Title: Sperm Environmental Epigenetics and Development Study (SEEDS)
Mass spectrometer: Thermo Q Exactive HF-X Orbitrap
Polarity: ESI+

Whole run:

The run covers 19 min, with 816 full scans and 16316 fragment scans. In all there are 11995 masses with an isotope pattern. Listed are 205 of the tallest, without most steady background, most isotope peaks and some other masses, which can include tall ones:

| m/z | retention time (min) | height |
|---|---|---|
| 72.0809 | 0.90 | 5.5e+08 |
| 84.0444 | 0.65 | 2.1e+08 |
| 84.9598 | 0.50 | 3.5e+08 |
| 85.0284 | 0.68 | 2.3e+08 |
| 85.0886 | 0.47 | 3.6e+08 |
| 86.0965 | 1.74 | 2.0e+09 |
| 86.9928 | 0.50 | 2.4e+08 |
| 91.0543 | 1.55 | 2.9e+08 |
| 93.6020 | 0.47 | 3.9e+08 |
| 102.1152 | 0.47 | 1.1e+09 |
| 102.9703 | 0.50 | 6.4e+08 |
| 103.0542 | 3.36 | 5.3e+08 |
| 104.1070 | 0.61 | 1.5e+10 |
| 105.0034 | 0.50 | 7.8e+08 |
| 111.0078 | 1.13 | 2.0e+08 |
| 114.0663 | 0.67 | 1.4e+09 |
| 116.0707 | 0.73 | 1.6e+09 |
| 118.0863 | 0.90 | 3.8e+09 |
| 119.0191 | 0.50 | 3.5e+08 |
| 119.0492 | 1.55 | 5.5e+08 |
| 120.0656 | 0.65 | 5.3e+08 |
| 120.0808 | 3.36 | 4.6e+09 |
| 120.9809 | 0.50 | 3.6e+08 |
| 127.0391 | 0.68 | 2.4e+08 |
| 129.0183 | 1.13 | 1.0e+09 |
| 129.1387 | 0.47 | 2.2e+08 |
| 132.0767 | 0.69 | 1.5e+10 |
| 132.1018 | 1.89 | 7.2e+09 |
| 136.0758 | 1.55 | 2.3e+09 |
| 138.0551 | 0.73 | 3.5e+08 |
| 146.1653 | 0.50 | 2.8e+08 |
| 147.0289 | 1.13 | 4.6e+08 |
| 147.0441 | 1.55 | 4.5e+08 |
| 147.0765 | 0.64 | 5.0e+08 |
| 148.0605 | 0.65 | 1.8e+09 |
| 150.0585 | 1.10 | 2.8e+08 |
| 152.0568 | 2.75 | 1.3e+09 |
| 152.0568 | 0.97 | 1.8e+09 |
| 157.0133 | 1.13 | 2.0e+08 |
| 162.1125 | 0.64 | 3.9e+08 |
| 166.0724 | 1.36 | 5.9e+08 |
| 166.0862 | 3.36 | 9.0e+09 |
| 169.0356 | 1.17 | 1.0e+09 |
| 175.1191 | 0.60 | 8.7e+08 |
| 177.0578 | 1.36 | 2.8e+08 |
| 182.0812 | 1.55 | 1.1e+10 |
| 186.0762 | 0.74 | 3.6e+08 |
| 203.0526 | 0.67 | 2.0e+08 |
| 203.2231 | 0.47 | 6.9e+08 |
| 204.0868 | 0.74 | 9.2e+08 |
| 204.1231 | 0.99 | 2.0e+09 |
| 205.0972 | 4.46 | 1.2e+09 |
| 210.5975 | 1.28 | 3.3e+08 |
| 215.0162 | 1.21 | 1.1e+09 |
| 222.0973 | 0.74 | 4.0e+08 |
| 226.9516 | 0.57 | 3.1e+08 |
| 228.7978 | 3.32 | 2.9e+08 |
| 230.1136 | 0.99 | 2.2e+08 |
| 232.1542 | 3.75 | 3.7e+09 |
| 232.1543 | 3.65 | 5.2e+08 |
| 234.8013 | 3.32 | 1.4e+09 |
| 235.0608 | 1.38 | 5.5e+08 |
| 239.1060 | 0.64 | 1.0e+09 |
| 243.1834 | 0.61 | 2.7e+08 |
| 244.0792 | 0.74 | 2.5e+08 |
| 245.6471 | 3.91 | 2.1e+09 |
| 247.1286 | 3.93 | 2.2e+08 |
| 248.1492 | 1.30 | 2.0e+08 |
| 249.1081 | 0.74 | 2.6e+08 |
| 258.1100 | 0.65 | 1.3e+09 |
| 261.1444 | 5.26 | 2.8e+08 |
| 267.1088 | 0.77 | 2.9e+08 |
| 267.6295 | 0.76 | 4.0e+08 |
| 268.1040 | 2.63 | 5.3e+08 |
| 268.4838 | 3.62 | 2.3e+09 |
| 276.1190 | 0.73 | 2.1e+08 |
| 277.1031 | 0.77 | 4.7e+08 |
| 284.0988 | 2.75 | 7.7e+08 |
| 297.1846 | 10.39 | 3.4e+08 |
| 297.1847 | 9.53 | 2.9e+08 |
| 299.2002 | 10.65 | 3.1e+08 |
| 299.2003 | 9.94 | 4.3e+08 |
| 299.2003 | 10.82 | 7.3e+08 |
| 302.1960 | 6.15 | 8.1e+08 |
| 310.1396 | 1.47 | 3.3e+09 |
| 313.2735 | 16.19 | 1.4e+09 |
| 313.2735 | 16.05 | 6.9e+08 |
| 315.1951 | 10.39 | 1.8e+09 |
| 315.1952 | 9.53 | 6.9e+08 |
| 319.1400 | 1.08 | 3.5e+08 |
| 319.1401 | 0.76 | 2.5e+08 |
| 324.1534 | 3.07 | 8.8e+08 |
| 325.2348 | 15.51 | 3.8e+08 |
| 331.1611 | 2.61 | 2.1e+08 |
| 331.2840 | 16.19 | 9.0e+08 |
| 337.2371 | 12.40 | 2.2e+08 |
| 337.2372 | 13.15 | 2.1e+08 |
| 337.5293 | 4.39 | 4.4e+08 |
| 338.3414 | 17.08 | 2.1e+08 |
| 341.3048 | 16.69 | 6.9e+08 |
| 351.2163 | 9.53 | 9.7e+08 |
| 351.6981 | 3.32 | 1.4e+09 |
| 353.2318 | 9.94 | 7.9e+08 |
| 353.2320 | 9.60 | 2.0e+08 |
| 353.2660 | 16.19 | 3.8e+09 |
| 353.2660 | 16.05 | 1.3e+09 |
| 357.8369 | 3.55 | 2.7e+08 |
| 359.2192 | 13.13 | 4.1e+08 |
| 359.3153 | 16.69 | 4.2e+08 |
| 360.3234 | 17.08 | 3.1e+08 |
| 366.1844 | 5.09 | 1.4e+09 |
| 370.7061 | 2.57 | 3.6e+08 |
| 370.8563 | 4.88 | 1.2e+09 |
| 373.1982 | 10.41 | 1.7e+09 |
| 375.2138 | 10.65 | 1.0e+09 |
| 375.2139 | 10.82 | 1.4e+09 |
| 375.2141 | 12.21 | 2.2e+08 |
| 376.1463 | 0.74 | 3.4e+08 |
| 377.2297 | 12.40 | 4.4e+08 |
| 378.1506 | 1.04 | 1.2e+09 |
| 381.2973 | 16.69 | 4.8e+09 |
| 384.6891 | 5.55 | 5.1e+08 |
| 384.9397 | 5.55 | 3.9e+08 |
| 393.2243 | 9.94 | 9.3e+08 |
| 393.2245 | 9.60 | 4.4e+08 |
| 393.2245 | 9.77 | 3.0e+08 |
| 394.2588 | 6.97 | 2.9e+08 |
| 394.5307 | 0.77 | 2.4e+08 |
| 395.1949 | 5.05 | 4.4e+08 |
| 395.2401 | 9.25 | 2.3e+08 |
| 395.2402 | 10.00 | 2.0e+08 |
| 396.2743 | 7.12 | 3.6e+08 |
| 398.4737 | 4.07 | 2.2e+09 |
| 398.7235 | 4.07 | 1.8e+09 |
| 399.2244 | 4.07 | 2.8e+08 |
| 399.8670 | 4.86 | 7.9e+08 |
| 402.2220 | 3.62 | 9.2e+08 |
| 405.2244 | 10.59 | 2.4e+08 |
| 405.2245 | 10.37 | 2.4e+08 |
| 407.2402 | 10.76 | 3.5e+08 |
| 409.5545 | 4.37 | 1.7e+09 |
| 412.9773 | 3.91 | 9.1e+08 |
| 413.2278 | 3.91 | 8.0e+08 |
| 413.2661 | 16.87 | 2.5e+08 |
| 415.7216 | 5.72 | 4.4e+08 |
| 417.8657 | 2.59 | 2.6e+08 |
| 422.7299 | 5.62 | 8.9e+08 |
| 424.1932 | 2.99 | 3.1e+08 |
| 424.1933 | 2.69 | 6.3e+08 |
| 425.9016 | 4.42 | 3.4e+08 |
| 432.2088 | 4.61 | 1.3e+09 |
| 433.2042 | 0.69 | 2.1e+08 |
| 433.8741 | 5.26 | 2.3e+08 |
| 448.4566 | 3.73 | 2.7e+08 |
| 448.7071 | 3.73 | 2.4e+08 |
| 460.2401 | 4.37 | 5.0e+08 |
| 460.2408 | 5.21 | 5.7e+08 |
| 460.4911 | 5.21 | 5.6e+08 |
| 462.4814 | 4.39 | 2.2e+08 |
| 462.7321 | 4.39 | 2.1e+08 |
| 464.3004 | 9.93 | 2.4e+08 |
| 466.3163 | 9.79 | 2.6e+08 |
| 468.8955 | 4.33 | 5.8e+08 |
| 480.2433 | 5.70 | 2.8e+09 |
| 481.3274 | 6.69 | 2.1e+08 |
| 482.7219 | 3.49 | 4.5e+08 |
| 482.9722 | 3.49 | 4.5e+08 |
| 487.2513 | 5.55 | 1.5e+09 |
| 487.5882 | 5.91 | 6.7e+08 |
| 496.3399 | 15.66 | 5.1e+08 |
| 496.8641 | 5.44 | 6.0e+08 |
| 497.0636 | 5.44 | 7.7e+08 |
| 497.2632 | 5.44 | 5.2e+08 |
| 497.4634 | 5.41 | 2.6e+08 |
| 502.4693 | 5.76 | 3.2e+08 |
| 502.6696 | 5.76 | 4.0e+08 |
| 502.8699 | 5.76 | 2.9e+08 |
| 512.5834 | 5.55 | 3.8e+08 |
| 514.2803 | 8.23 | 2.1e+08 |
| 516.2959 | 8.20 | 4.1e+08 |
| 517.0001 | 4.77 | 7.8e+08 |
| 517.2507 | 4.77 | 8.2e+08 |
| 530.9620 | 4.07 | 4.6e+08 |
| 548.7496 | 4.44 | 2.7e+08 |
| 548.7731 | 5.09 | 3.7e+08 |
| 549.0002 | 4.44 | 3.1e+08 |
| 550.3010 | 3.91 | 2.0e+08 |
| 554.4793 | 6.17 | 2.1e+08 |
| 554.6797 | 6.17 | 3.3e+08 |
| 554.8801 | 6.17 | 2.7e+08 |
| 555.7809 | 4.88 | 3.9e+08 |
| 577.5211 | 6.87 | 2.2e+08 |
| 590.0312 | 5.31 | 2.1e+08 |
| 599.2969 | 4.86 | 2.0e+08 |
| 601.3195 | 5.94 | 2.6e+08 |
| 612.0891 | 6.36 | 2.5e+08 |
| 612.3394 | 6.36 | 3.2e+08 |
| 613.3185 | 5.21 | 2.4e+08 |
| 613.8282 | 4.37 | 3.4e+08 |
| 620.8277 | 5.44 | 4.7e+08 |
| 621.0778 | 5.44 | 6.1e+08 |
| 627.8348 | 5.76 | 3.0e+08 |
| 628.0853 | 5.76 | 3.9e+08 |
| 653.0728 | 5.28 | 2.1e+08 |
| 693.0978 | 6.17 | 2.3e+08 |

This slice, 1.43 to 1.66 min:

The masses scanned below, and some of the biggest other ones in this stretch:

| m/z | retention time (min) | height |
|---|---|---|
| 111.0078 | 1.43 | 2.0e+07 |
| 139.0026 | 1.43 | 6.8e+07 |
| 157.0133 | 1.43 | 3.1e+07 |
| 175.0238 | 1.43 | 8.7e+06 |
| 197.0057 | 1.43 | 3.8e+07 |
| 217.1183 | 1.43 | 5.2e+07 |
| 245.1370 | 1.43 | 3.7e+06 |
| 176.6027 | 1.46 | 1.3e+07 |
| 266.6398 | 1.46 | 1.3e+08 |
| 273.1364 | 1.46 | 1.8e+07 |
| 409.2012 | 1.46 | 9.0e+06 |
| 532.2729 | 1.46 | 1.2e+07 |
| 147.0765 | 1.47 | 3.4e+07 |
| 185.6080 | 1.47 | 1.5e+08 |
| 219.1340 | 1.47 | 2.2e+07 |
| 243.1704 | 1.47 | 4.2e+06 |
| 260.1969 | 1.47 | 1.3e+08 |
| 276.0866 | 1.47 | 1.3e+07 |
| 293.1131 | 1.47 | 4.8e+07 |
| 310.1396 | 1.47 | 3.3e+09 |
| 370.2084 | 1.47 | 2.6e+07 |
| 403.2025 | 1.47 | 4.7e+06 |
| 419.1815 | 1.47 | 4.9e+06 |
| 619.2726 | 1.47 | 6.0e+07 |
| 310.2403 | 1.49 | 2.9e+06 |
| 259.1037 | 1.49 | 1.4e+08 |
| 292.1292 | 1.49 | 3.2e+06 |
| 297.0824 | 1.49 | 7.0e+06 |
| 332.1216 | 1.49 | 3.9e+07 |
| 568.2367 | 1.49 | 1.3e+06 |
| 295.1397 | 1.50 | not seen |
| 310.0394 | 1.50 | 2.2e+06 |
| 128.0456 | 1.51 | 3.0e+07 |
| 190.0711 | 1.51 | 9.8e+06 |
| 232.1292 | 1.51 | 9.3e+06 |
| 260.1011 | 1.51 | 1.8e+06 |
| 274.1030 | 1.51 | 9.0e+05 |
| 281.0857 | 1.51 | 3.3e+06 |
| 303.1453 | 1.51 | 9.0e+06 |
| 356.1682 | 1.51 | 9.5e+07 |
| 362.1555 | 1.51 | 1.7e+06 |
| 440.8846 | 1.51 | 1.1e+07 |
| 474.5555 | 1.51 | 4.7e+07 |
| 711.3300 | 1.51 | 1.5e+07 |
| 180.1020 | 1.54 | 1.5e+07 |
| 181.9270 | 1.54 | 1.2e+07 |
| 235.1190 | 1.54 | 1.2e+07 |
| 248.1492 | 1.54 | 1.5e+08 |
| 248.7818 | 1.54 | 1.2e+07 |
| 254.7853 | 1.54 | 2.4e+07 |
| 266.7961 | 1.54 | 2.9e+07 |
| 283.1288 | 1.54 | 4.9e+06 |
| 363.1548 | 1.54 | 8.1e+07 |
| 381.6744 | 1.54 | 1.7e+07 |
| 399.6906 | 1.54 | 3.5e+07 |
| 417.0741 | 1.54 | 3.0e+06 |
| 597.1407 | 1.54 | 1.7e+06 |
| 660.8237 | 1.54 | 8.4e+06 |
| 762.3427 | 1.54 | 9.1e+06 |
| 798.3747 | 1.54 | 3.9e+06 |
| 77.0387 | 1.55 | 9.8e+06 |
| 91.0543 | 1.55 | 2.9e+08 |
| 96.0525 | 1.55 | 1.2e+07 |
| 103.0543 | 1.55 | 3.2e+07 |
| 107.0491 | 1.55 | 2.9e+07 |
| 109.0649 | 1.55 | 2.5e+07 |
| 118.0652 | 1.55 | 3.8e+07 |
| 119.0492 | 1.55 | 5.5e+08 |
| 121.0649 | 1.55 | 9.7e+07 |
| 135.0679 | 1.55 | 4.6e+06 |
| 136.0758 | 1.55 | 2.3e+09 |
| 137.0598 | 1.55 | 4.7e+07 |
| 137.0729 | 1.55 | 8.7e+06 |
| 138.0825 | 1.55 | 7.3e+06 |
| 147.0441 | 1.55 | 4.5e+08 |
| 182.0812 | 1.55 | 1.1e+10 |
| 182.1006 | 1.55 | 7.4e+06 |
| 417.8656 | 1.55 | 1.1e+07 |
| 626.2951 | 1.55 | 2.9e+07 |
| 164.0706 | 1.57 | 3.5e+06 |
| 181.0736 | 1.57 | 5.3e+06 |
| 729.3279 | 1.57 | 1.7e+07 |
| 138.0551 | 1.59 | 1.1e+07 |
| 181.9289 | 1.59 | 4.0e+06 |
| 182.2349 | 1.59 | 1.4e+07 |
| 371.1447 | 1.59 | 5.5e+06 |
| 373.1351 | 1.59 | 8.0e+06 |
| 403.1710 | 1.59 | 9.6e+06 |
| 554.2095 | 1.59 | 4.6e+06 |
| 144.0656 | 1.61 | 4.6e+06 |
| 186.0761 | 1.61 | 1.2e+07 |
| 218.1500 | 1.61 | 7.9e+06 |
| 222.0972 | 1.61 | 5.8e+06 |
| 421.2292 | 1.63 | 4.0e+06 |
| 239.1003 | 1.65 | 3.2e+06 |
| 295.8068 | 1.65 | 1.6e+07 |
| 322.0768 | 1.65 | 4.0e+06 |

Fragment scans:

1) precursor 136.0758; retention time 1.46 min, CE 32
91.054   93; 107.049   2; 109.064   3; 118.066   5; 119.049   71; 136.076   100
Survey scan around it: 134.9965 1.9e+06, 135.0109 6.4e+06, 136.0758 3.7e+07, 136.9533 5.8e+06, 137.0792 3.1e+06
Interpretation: The ion is C8H10NO+. Possibly formed in the source.
Assigned peaks: 136.076: precursor | 119.049: C8H7O+ | 118.066: C8H8N+ | 91.054: C7H7+

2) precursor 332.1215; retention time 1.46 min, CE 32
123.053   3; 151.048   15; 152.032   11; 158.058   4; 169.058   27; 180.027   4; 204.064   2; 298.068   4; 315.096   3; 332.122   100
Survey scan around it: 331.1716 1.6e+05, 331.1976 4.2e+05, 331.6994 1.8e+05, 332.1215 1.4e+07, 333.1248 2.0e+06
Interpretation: [M+Na]+ of C14H19N3O5; probably tyrosylglutamine, NC(=O)CCC(NC(=O)C(N)Cc1ccc(O)cc1)C(=O)O or a near isomer. Class: Carboxylic acids and derivatives.
Assigned peaks: 332.122: precursor | 315.096: C14H16N2NaO5+ | 204.064: C9H11NNaO3+ | 180.027: C6H7NNaO4+ | 169.058: C5H10N2NaO3+ | 158.058: C8H9NNaO+ | 152.032: C5H7NNaO3+ | 151.048: C5H8N2NaO2+ | 123.053: C4H8N2NaO+

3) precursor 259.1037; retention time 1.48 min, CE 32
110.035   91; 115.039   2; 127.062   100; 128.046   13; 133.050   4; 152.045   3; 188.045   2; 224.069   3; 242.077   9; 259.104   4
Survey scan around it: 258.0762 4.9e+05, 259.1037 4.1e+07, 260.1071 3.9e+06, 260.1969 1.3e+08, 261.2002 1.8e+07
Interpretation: Acadesine, C9H14N4O5, [M+H]+, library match (level 2). SMILES N=C(O)c1ncn(C2OC(CO)C(O)C2O)c1N. Compound class: Nucleosides, nucleotides, and analogues / Imidazole ribonucleosides and ribonucleotides.
Assigned peaks: 259.104: precursor | 242.077: C9H12N3O5+ | 188.045: C9H6N3O2+ | 152.045: C6H6N3O2+ | 133.050: C5H9O4+ | 128.046: C4H6N3O2+ | 127.062: C4H7N4O+ | 115.039: C5H7O3+ | 110.035: C4H4N3O+

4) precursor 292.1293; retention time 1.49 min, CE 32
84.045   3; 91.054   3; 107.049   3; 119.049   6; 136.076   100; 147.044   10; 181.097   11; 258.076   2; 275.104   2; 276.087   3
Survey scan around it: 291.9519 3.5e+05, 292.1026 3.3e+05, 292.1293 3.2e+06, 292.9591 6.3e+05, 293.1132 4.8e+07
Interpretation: The ion is C14H18N3O4+. Class: Carboxylic acids and derivatives.
Assigned peaks: 181.097: C9H13N2O2+ | 147.044: C9H7O2+ | 136.076: C8H10NO+ | 119.049: C8H7O+
Possible structures (probability): 0.15 NC(Cc1ccc(O)cc1)C(=O)NC1CCC(=O)NC1=O as [M+H]+ | 0.13 tyrosylglutamine, NC(=O)CCC(NC(=O)C(N)Cc1ccc(O)cc1)C(=O)O as [M+H-H2O]+ | 0.72 none of these

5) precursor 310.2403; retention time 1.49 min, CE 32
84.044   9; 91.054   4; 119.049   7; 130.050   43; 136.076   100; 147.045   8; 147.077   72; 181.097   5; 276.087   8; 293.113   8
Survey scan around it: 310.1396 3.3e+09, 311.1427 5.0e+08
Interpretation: Fragments with one fitting formula: 84.044 C4H6NO+. The spectrum may be mixed.

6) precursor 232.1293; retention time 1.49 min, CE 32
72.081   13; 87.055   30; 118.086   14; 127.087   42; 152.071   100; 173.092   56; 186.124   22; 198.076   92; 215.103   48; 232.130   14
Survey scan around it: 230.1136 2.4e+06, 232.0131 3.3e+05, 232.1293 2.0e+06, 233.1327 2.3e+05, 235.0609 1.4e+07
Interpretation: Ion C9H18N3O4+, likely [M+H]+ of C9H17N3O4; structure open. Class: Carboxylic acids and derivatives.
Assigned peaks: 232.130: precursor | 215.103: C9H15N2O4+ | 186.124: C8H16N3O2+ | 173.092: C7H13N2O3+ | 152.071: C8H10NO2+ | 127.087: C6H11N2O+ | 118.086: C5H12NO2+ | 87.055: C3H7N2O+ | 72.081: C4H10N+
Possible structures for C9H17N3O4 [M+H]+ (probability): 0.32 Asn-Val, CC(C)C(NC(=O)C(N)CC(N)=O)C(=O)O | 0.68 none of these

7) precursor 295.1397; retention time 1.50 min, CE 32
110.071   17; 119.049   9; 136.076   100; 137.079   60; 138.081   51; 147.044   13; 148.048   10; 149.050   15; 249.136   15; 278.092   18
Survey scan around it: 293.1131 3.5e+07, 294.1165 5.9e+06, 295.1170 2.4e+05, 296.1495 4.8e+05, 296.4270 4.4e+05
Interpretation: Fragments with one fitting formula: 136.076 C8H10NO+, 110.071 C5H8N3+.

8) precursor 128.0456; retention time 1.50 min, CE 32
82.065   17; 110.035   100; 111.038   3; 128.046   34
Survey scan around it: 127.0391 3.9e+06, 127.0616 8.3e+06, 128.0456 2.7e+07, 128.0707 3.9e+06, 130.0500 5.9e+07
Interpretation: Elutes with scan 3, which has this ion among its fragments, so it may be a piece formed before the scan. Going by this scan only: Ion C4H6N3O2+, likely [M+H]+ of C4H5N3O2; structure open. Class: Azoles.
Assigned peaks: 128.046: precursor | 110.035: C4H4N3O+
Possible structures for C4H5N3O2 [M+H]+ (probability): 0.06 4-amino-1H-imidazole-5-carboxylic acid, Nc1nc[nH]c1C(=O)O | 0.04 5-amino-1H-pyrazole-4-carboxylic acid, Nc1[nH]ncc1C(=O)O | 0.90 none of these

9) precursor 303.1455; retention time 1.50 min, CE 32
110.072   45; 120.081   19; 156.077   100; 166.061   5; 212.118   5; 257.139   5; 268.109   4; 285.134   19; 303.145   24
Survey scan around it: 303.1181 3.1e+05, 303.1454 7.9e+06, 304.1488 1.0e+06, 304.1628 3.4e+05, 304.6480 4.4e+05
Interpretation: Tentatively Phe-his, NC(Cc1ccccc1)C(=O)NC(Cc1cnc[nH]1)C(=O)O or a related isomer (C15H18N4O3, [M+H]+). Class: Carboxylic acids and derivatives.
Assigned peaks: 303.145: precursor | 285.134: C15H17N4O2+ | 257.139: C14H17N4O+ | 212.118: C13H14N3+ | 166.061: C7H8N3O2+ | 156.077: C6H10N3O2+ | 120.081: C8H10N+ | 110.072: C5H8N3+

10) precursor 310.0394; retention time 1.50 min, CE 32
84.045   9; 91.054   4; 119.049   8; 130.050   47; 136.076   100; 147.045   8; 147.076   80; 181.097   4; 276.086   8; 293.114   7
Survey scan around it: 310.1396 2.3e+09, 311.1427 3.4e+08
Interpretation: Fragments with one fitting formula: 136.076 C8H10NO+, 130.050 C5H8NO3+, 84.045 C4H6NO+. The spectrum may be mixed.

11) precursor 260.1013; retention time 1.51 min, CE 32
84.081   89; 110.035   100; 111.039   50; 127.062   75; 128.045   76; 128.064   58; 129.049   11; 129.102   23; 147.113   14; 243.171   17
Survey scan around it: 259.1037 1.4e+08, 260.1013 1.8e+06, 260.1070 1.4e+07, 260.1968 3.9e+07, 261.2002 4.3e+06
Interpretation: Fragments with one fitting formula: 147.113 C6H15N2O2+, 129.102 C6H13N2O+, 110.035 C4H4N3O+, 84.081 C5H10N+. The spectrum may be mixed.

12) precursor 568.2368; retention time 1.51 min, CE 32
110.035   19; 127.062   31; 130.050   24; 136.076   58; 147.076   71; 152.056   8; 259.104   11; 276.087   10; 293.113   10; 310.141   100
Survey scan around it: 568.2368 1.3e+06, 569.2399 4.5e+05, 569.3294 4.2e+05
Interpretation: Fragments with one fitting formula: 147.076 C5H11N2O3+, 136.076 C8H10NO+, 130.050 C5H8NO3+, 110.035 C4H4N3O+.

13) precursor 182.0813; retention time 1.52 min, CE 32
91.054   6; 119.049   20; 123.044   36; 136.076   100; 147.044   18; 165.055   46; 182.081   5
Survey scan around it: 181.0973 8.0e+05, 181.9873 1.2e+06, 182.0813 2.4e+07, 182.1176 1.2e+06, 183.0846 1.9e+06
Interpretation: C9H11NO3, seen as [M+H]+. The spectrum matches Tyrosine, O=C(O)C(N)Cc1ccc(O)cc1 (MSI level 2). (Organic acids and derivatives / Carboxylic acids and derivatives).
Assigned peaks: 182.081: precursor | 165.055: C9H9O3+ | 147.044: C9H7O2+ | 136.076: C8H10NO+ | 123.044: C7H7O2+ | 119.049: C8H7O+ | 91.054: C7H7+

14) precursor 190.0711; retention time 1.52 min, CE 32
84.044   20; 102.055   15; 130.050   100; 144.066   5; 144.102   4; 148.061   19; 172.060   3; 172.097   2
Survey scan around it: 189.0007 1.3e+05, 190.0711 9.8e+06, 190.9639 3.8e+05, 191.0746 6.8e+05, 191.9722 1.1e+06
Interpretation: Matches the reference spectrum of N-acetyl-dl-glutamic acid. Formula C7H11NO5, ion [M+H]+, structure CC(=O)NC(CCC(=O)O)C(=O)O. Class: Carboxylic acids and derivatives.
Assigned peaks: 172.060: C7H10NO4+ | 148.061: C5H10NO4+ | 144.066: C6H10NO3+ | 130.050: C5H8NO3+ | 102.055: C4H8NO2+ | 84.044: C4H6NO+

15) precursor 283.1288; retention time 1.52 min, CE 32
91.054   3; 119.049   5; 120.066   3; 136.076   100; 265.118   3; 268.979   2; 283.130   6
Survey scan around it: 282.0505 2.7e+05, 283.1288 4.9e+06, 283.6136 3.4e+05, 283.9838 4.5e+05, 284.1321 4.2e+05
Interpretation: Ion C13H19N2O5+, likely [M+H]+ of C13H18N2O5; structure open. Class: Carboxylic acids and derivatives.
Assigned peaks: 283.130: precursor | 136.076: C8H10NO+ | 119.049: C8H7O+
Possible structures for C13H18N2O5 [M+H]+ (probability): 0.48 tyrosylthreonine, CC(O)C(NC(=O)C(N)Cc1ccc(O)cc1)C(=O)O | 0.52 none of these

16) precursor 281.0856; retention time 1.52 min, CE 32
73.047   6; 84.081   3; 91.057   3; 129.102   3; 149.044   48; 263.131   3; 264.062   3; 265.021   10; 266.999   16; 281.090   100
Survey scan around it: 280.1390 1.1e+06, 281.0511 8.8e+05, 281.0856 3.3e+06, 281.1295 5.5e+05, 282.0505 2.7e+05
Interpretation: Appears at about the same time as scan 3, and the two masses fit one molecule, C9H14N4O5, as [M+H]+ there and [M+Na]+ here. Without that clue: Losses from the precursor: C5H8O4 to 149.044. Fragments with one fitting formula: 129.102 C6H13N2O+.

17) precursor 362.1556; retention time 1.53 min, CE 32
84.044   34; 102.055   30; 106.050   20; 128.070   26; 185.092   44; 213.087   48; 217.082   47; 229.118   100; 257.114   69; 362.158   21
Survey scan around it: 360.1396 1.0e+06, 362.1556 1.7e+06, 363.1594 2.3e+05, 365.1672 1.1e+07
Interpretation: Ion formula probably C14H24N3O8+.
Assigned peaks: 362.158: precursor | 257.114: C11H17N2O5+ | 229.118: C10H17N2O4+ | 217.082: C8H13N2O5+ | 213.087: C9H13N2O4+ | 185.092: C8H13N2O3+ | 128.070: C6H10NO2+ | 106.050: C3H8NO3+ | 102.055: C4H8NO2+ | 84.044: C4H6NO+
Possible structures for C14H23N3O8 [M+H]+ (probability): 0.05 CCC(NC(C)=O)C(=O)NC(CCC(=O)O)C(=O)NC(CO)C(=O)O (in silico) | 0.04 CC(=O)NC(C)(C)C(=O)NC(CCC(=O)O)C(=O)NC(CO)C(=O)O (in silico) | 0.03 CC1(N(CC(=O)O)CC(=O)O)CN(CC(=O)O)CCN(CC(=O)O)C1 | 0.88 none of these

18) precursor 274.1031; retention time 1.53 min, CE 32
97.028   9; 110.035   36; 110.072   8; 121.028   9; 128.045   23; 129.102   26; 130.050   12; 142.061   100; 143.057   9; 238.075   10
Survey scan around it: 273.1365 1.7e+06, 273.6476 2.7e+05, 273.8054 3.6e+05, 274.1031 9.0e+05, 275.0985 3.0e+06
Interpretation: Ion C10H16N3O6+, likely [M+H]+ of C10H15N3O6; structure open.
Assigned peaks: 142.061: C5H8N3O2+ | 130.050: C5H8NO3+ | 129.102: C6H13N2O+ | 128.045: C4H6N3O2+ | 121.028: C7H5O2+ | 110.072: C5H8N3+ | 110.035: C4H4N3O+ | 97.028: C5H5O2+
Possible structures for C10H15N3O6 [M+H]+ (probability): 0.46 COC(=O)c1ncn(C2OC(CO)C(O)C2O)c1N | 0.54 none of these

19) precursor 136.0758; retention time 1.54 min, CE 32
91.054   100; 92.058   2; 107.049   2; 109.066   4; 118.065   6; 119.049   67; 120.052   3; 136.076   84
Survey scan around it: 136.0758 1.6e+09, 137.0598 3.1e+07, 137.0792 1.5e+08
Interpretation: Elutes with scan 13, whose fragments include this mass, so it may be a piece broken off in the ion source. Without that clue: The ion is C8H10NO+. Possibly formed in the source.
Assigned peaks: 136.076: precursor | 119.049: C8H7O+ | 118.065: C8H8N+ | 91.054: C7H7+

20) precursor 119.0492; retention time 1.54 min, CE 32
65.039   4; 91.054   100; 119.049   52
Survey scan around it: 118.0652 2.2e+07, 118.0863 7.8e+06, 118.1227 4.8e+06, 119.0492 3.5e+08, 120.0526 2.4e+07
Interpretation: Appears at about the same time as scan 13, which has this ion among its fragments, so it may be a piece broken off in the ion source. From this scan alone: The ion is C8H7O+.
Assigned peaks: 119.049: precursor | 91.054: C7H7+ | 65.039: C5H5+

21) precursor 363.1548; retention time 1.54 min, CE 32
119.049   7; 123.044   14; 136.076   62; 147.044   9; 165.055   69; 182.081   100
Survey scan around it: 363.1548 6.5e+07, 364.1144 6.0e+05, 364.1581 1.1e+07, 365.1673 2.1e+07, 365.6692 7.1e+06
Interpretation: Comes out with scan 13, and together they fit one molecule, C9H11NO3, as [M+H]+ there and [2M+H]+ here. So this ion is probably C18H23N2O6+.
Assigned peaks: 182.081: C9H12NO3+ | 165.055: C9H9O3+ | 147.044: C9H7O2+ | 136.076: C8H10NO+ | 123.044: C7H7O2+ | 119.049: C8H7O+

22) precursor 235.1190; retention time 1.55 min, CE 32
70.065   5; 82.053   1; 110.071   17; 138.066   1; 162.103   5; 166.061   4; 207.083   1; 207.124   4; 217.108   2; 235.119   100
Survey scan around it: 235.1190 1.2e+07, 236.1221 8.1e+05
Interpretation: [M+H]+ of Cyclo(his-pro) (C11H14N4O2); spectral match. O=C1NC(Cc2cnc[nH]2)C(=O)N2CCCC12. Belongs to Carboxylic acids and derivatives.
Assigned peaks: 235.119: precursor | 217.108: C11H13N4O+ | 207.124: C10H15N4O+ | 166.061: C7H8N3O2+ | 162.103: C9H12N3+ | 138.066: C6H8N3O+ | 110.071: C5H8N3+ | 70.065: C4H8N+

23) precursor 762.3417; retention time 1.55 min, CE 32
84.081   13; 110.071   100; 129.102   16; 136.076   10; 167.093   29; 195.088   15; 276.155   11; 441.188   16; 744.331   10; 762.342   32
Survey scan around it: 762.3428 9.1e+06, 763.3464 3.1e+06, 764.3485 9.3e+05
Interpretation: Fragments with one fitting formula: 167.093 C7H11N4O+, 136.076 C8H10NO+, 129.102 C6H13N2O+, 110.071 C5H8N3+, 84.081 C5H10N+.

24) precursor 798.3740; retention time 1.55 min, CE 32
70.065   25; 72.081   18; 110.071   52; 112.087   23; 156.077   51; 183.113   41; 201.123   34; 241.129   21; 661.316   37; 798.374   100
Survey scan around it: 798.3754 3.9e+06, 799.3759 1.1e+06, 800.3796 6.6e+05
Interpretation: Fragments with one fitting formula: 156.077 C6H10N3O2+, 112.087 C5H10N3+, 110.071 C5H8N3+, 72.081 C4H10N+, 70.065 C4H8N+.

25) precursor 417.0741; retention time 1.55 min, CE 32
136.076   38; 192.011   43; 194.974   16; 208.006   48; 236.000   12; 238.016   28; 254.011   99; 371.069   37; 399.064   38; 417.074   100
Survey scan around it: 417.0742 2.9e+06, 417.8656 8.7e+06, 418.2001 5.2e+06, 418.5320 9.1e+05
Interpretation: Reads as iron adduct ion (FeC18H21N2O6+).

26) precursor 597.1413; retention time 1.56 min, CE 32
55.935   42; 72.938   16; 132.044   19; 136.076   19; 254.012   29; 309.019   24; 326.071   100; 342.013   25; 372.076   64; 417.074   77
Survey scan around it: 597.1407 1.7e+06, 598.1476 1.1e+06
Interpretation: Fragments with one fitting formula: 136.076 C8H10NO+.

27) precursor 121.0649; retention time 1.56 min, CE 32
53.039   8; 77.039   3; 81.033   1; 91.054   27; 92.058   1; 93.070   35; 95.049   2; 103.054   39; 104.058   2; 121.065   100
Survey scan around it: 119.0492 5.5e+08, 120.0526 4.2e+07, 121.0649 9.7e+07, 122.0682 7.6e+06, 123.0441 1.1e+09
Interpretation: The ion is C8H9O+. Possibly formed in the source.
Assigned peaks: 121.065: precursor | 103.054: C8H7+ | 95.049: C6H7O+ | 93.070: C7H9+ | 91.054: C7H7+ | 77.039: C6H5+ | 53.039: C4H5+

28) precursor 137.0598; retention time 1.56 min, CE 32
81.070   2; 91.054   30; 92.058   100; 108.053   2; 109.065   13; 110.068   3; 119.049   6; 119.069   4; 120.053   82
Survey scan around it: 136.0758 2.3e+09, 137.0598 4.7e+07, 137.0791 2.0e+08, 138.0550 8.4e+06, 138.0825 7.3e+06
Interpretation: Ion C8H9O2+, likely [M+H]+ of C8H8O2; structure open. Much of the strong signal is not assigned to this ion. The spectrum may be mixed.

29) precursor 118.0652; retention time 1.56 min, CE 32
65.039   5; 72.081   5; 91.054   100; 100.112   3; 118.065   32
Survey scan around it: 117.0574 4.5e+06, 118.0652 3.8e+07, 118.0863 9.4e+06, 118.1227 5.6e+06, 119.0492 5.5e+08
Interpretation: Appears at about the same time as scan 1, and together they fit one molecule, C8H9NO, as [M+H]+ there and [M+H-H2O]+ here. The ion is then C8H8N+.
Assigned peaks: 118.065: precursor | 91.054: C7H7+ | 65.039: C5H5+

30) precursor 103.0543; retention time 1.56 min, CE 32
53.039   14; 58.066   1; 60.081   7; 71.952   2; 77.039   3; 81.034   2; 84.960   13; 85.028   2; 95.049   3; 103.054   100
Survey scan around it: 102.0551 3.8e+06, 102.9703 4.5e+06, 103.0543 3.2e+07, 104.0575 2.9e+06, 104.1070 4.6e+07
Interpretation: Elutes with scan 27, which has this ion among its fragments, so it may be a piece formed before the scan. Going by this scan only: The ion is C8H7+.

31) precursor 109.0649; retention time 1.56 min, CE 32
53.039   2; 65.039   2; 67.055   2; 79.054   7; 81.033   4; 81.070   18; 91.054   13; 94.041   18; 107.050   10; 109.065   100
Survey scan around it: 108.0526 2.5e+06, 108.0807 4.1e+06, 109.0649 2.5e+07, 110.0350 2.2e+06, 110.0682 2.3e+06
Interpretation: Ion C7H9O+, likely [M+H]+ of C7H8O; structure open.
Assigned peaks: 109.065: precursor | 94.041: C6H6O+• | 91.054: C7H7+ | 81.070: C6H9+ | 81.033: C5H5O+ | 79.054: C6H7+ | 67.055: C5H7+ | 65.039: C5H5+ | 53.039: C4H5+
Possible structures for C7H8O [M+H]+ (probability): 0.16 p-cresol, Cc1ccc(O)cc1 | 0.10 O-Cresol, Cc1ccccc1O | 0.05 Cc1cccc(O)c1 | 0.04 Benzyl alcohol, OCc1ccccc1 | 0.65 none of these

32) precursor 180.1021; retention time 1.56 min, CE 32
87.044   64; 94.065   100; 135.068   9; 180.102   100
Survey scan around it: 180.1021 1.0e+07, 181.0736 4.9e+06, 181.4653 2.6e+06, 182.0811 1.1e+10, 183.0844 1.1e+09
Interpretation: The ion is C10H14NO2+.
Assigned peaks: 180.102: precursor | 94.065: C6H8N+ | 87.044: C4H7O2+

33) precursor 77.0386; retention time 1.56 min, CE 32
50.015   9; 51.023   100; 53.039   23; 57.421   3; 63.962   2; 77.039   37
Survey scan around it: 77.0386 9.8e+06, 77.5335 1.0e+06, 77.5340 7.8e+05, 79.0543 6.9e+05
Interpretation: The ion is C6H5+.
Assigned peaks: 77.039: precursor | 51.023: C4H3+

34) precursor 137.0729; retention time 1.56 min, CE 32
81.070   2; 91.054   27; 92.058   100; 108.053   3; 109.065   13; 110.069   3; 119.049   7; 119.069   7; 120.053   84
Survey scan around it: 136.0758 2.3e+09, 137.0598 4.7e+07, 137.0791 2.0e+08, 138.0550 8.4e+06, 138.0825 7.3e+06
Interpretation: Fragments with one fitting formula: 109.065 C7H9O+, 91.054 C7H7+. The spectrum may be mixed.

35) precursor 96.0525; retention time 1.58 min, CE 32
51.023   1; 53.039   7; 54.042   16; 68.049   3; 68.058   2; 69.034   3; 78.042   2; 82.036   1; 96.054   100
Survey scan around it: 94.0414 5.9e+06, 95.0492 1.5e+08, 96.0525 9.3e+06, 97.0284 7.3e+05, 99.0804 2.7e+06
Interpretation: The ion is C6H7O+. The selected precursor is its M+1 isotope peak.

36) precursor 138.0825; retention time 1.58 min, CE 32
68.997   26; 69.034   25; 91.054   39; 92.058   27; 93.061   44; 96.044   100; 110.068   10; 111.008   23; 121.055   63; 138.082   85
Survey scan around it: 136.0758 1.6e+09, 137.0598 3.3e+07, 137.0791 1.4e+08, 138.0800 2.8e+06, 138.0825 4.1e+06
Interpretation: The ion is C8H10NO+. The selected precursor is its M+2 isotope peak. The spectrum may be mixed.

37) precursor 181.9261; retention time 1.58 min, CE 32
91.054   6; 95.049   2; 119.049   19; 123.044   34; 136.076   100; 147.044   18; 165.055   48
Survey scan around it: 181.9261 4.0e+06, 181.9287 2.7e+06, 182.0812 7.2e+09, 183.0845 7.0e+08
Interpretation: No annotation. The spectrum may be mixed.

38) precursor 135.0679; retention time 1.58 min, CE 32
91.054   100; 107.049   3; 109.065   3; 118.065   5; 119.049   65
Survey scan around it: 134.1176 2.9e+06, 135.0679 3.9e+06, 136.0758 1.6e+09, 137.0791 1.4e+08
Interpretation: Fragments with one fitting formula: 118.065 C8H8N+, 91.054 C7H7+.

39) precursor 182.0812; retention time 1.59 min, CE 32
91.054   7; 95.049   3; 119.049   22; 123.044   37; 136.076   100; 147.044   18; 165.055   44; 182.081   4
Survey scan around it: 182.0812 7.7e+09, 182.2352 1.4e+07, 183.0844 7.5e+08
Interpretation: [M+H]+ of Tyrosine (C9H11NO3); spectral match. NC(Cc1ccc(O)cc1)C(=O)O. Belongs to Organic acids and derivatives / Carboxylic acids and derivatives.
Assigned peaks: 182.081: precursor | 165.055: C9H9O3+ | 147.044: C9H7O2+ | 136.076: C8H10NO+ | 123.044: C7H7O2+ | 119.049: C8H7O+ | 95.049: C6H7O+ | 91.054: C7H7+

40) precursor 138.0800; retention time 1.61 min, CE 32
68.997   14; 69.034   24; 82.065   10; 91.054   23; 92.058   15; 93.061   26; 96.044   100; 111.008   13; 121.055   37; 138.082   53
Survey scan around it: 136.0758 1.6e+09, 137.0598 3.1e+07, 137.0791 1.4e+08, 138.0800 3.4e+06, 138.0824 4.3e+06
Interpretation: Fragments with one fitting formula: 96.044 C5H6NO+, 91.054 C7H7+, 82.065 C5H8N+, 69.034 C4H5O+. The spectrum may be mixed.

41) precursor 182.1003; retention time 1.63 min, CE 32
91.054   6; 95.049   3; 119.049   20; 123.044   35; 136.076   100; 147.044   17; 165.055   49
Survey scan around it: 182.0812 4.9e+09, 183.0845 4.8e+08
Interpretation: Fragments with one fitting formula: 91.054 C7H7+. The spectrum may be mixed.

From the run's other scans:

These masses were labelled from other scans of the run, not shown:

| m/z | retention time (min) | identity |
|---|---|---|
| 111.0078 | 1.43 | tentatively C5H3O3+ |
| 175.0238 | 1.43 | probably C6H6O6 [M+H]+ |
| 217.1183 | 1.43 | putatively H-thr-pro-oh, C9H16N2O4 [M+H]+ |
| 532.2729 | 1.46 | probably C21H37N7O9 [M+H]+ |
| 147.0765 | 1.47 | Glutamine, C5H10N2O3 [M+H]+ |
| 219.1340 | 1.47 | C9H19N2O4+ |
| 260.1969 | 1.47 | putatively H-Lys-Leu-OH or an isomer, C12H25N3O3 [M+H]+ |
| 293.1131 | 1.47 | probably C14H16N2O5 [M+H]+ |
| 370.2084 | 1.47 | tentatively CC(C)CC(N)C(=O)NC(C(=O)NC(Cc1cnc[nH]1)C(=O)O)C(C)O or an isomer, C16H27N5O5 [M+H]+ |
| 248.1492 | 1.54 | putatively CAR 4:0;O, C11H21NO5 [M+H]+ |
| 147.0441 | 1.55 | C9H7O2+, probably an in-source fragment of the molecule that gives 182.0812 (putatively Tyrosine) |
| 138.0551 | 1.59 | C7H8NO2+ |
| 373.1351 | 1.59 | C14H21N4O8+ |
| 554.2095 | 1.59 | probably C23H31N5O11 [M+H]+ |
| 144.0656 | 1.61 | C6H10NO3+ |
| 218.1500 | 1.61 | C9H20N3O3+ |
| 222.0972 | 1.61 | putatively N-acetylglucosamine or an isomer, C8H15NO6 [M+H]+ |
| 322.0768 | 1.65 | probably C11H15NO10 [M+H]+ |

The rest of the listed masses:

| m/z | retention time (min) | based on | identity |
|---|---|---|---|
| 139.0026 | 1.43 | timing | probably [M+H-2H2O]+ of the molecule that gives 175.0238 (C6H6O6) |
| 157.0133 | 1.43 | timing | probably [M+H-H2O]+ of the molecule that gives 175.0238 (C6H6O6) |
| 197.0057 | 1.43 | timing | probably [M+Na]+ of the molecule that gives 175.0238 (C6H6O6) |
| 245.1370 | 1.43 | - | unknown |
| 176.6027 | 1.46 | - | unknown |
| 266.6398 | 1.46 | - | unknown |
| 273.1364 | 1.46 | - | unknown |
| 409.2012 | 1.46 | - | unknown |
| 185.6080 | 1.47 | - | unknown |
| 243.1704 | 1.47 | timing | probably [M+H-NH3]+ of the molecule that gives 260.1969 (putatively H-Lys-Leu-OH or an isomer) |
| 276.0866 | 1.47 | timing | probably [M+H-NH3]+ of the molecule that gives 293.1131 (C14H16N2O5) |
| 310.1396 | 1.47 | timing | probably [M+H]+ of the molecule that gives 332.1216 (likely tyrosylglutamine or an isomer) |
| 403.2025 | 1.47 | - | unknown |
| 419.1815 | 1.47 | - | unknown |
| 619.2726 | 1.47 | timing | probably [2M+H]+ of the molecule that gives 332.1216 (likely tyrosylglutamine or an isomer) |
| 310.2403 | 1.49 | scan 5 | unknown |
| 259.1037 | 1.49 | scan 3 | putatively Acadesine, C9H14N4O5 [M+H]+ |
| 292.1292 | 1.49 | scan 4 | C14H18N3O4+ |
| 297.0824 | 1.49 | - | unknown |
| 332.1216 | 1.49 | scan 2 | likely tyrosylglutamine or an isomer, C14H19N3O5 [M+Na]+ |
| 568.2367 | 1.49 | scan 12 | unknown |
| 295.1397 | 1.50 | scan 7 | unknown |
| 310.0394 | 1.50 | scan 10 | unknown |
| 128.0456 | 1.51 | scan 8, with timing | C4H6N3O2+, probably an in-source fragment of the molecule that gives 259.1037 (putatively Acadesine) |
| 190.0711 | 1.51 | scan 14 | putatively N-acetyl-dl-glutamic acid, C7H11NO5 [M+H]+ |
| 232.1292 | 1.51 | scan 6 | probably C9H17N3O4 [M+H]+ |
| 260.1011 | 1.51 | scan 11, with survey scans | probably an isotope peak of 259.1037 |
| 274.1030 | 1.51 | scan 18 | probably C10H15N3O6 [M+H]+ |
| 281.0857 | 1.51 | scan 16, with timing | probably [M+Na]+ of the molecule that gives 259.1037 (putatively Acadesine) |
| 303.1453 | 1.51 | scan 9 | tentatively Phe-his or an isomer, C15H18N4O3 [M+H]+ |
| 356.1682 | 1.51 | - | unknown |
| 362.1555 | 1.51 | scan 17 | tentatively C14H24N3O8+ |
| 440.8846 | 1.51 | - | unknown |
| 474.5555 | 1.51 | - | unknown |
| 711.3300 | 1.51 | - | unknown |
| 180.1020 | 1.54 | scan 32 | C10H14NO2+ |
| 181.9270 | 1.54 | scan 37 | unknown |
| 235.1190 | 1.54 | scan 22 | putatively Cyclo(his-pro), C11H14N4O2 [M+H]+ |
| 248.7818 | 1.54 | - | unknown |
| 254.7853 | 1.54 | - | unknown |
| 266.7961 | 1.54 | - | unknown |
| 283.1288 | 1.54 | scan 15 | probably C13H18N2O5 [M+H]+ |
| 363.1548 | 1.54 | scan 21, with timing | probably [2M+H]+ of the molecule that gives 182.0812 (putatively Tyrosine) |
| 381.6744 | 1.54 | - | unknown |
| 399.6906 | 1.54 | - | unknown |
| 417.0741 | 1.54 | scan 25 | probably an iron adduct ion |
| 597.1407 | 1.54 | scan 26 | unknown |
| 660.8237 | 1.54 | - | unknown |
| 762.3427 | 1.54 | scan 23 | unknown |
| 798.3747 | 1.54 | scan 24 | unknown |
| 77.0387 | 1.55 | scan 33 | C6H5+ |
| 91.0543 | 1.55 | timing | probably [M+H-H2O]+ of the molecule that gives 109.0649 (C7H8O) |
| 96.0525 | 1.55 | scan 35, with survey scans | probably an isotope peak of 95.0492 |
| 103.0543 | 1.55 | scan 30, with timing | C8H7+, probably an in-source fragment of the molecule that gives 121.0649 (C8H9O+) |
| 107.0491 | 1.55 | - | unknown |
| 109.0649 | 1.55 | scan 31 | probably C7H8O [M+H]+ |
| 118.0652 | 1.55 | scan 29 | C8H8N+ |
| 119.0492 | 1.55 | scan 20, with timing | C8H7O+, probably an in-source fragment of the molecule that gives 182.0812 (putatively Tyrosine) |
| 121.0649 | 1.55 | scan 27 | C8H9O+ |
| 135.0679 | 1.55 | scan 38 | unknown |
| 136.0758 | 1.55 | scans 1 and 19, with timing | C8H10NO+, probably an in-source fragment of the molecule that gives 182.0812 (putatively Tyrosine) |
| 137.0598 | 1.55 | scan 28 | probably C8H8O2 [M+H]+ (the spectrum may be mixed) |
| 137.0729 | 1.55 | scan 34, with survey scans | probably an isotope peak of 136.0758 |
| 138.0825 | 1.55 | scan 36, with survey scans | probably an isotope peak of 136.0758 |
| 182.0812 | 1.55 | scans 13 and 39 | putatively Tyrosine, C9H11NO3 [M+H]+ |
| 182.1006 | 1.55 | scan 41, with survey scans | probably an isotope peak of 180.1020 |
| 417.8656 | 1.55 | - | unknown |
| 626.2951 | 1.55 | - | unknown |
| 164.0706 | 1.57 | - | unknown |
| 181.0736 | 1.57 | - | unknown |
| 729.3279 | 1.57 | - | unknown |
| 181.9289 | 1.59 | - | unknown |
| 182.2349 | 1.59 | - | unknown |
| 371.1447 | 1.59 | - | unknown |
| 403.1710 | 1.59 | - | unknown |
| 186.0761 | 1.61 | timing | probably [M+H-2H2O]+ of the molecule that gives 222.0972 (putatively N-acetylglucosamine or an isomer) |
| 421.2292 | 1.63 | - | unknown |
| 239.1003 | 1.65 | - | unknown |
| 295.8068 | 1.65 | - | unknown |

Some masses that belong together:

- At 1.43 min, 4 masses probably come from one molecule, C6H6O6: 175.0238 [M+H]+, 197.0057 [M+Na]+, 157.0133 [M+H-H2O]+ and 139.0026 [M+H-2H2O]+.
- At 1.47 min, 2 masses probably come from one molecule, putatively H-Lys-Leu-OH or an isomer (C12H25N3O3): 260.1969 [M+H]+ and 243.1704 [M+H-NH3]+.
- At 1.47 min, 2 masses probably come from one molecule, C14H16N2O5: 293.1131 [M+H]+ and 276.0866 [M+H-NH3]+.
- At 1.49 min, 3 masses probably come from one molecule, putatively Acadesine (C9H14N4O5): 259.1037 [M+H]+, 281.0857 [M+Na]+ and 128.0456 fragment.
- At 1.49 min, 3 masses probably come from one molecule, likely tyrosylglutamine or an isomer (C14H19N3O5): 332.1216 [M+Na]+, 310.1396 [M+H]+ and 619.2726 [2M+H]+.
- At 1.55 min, 5 masses probably come from one molecule, putatively Tyrosine (C9H11NO3): 182.0812 [M+H]+, 363.1548 [2M+H]+, 119.0492 fragment, 136.0758 fragment and 147.0441 fragment.
- At 1.55 min, 2 masses probably come from one molecule, C7H8O: 109.0649 [M+H]+ and 91.0543 [M+H-H2O]+.
- At 1.61 min, 2 masses probably come from one molecule, putatively N-acetylglucosamine or an isomer (C8H15NO6): 222.0972 [M+H]+ and 186.0761 [M+H-2H2O]+.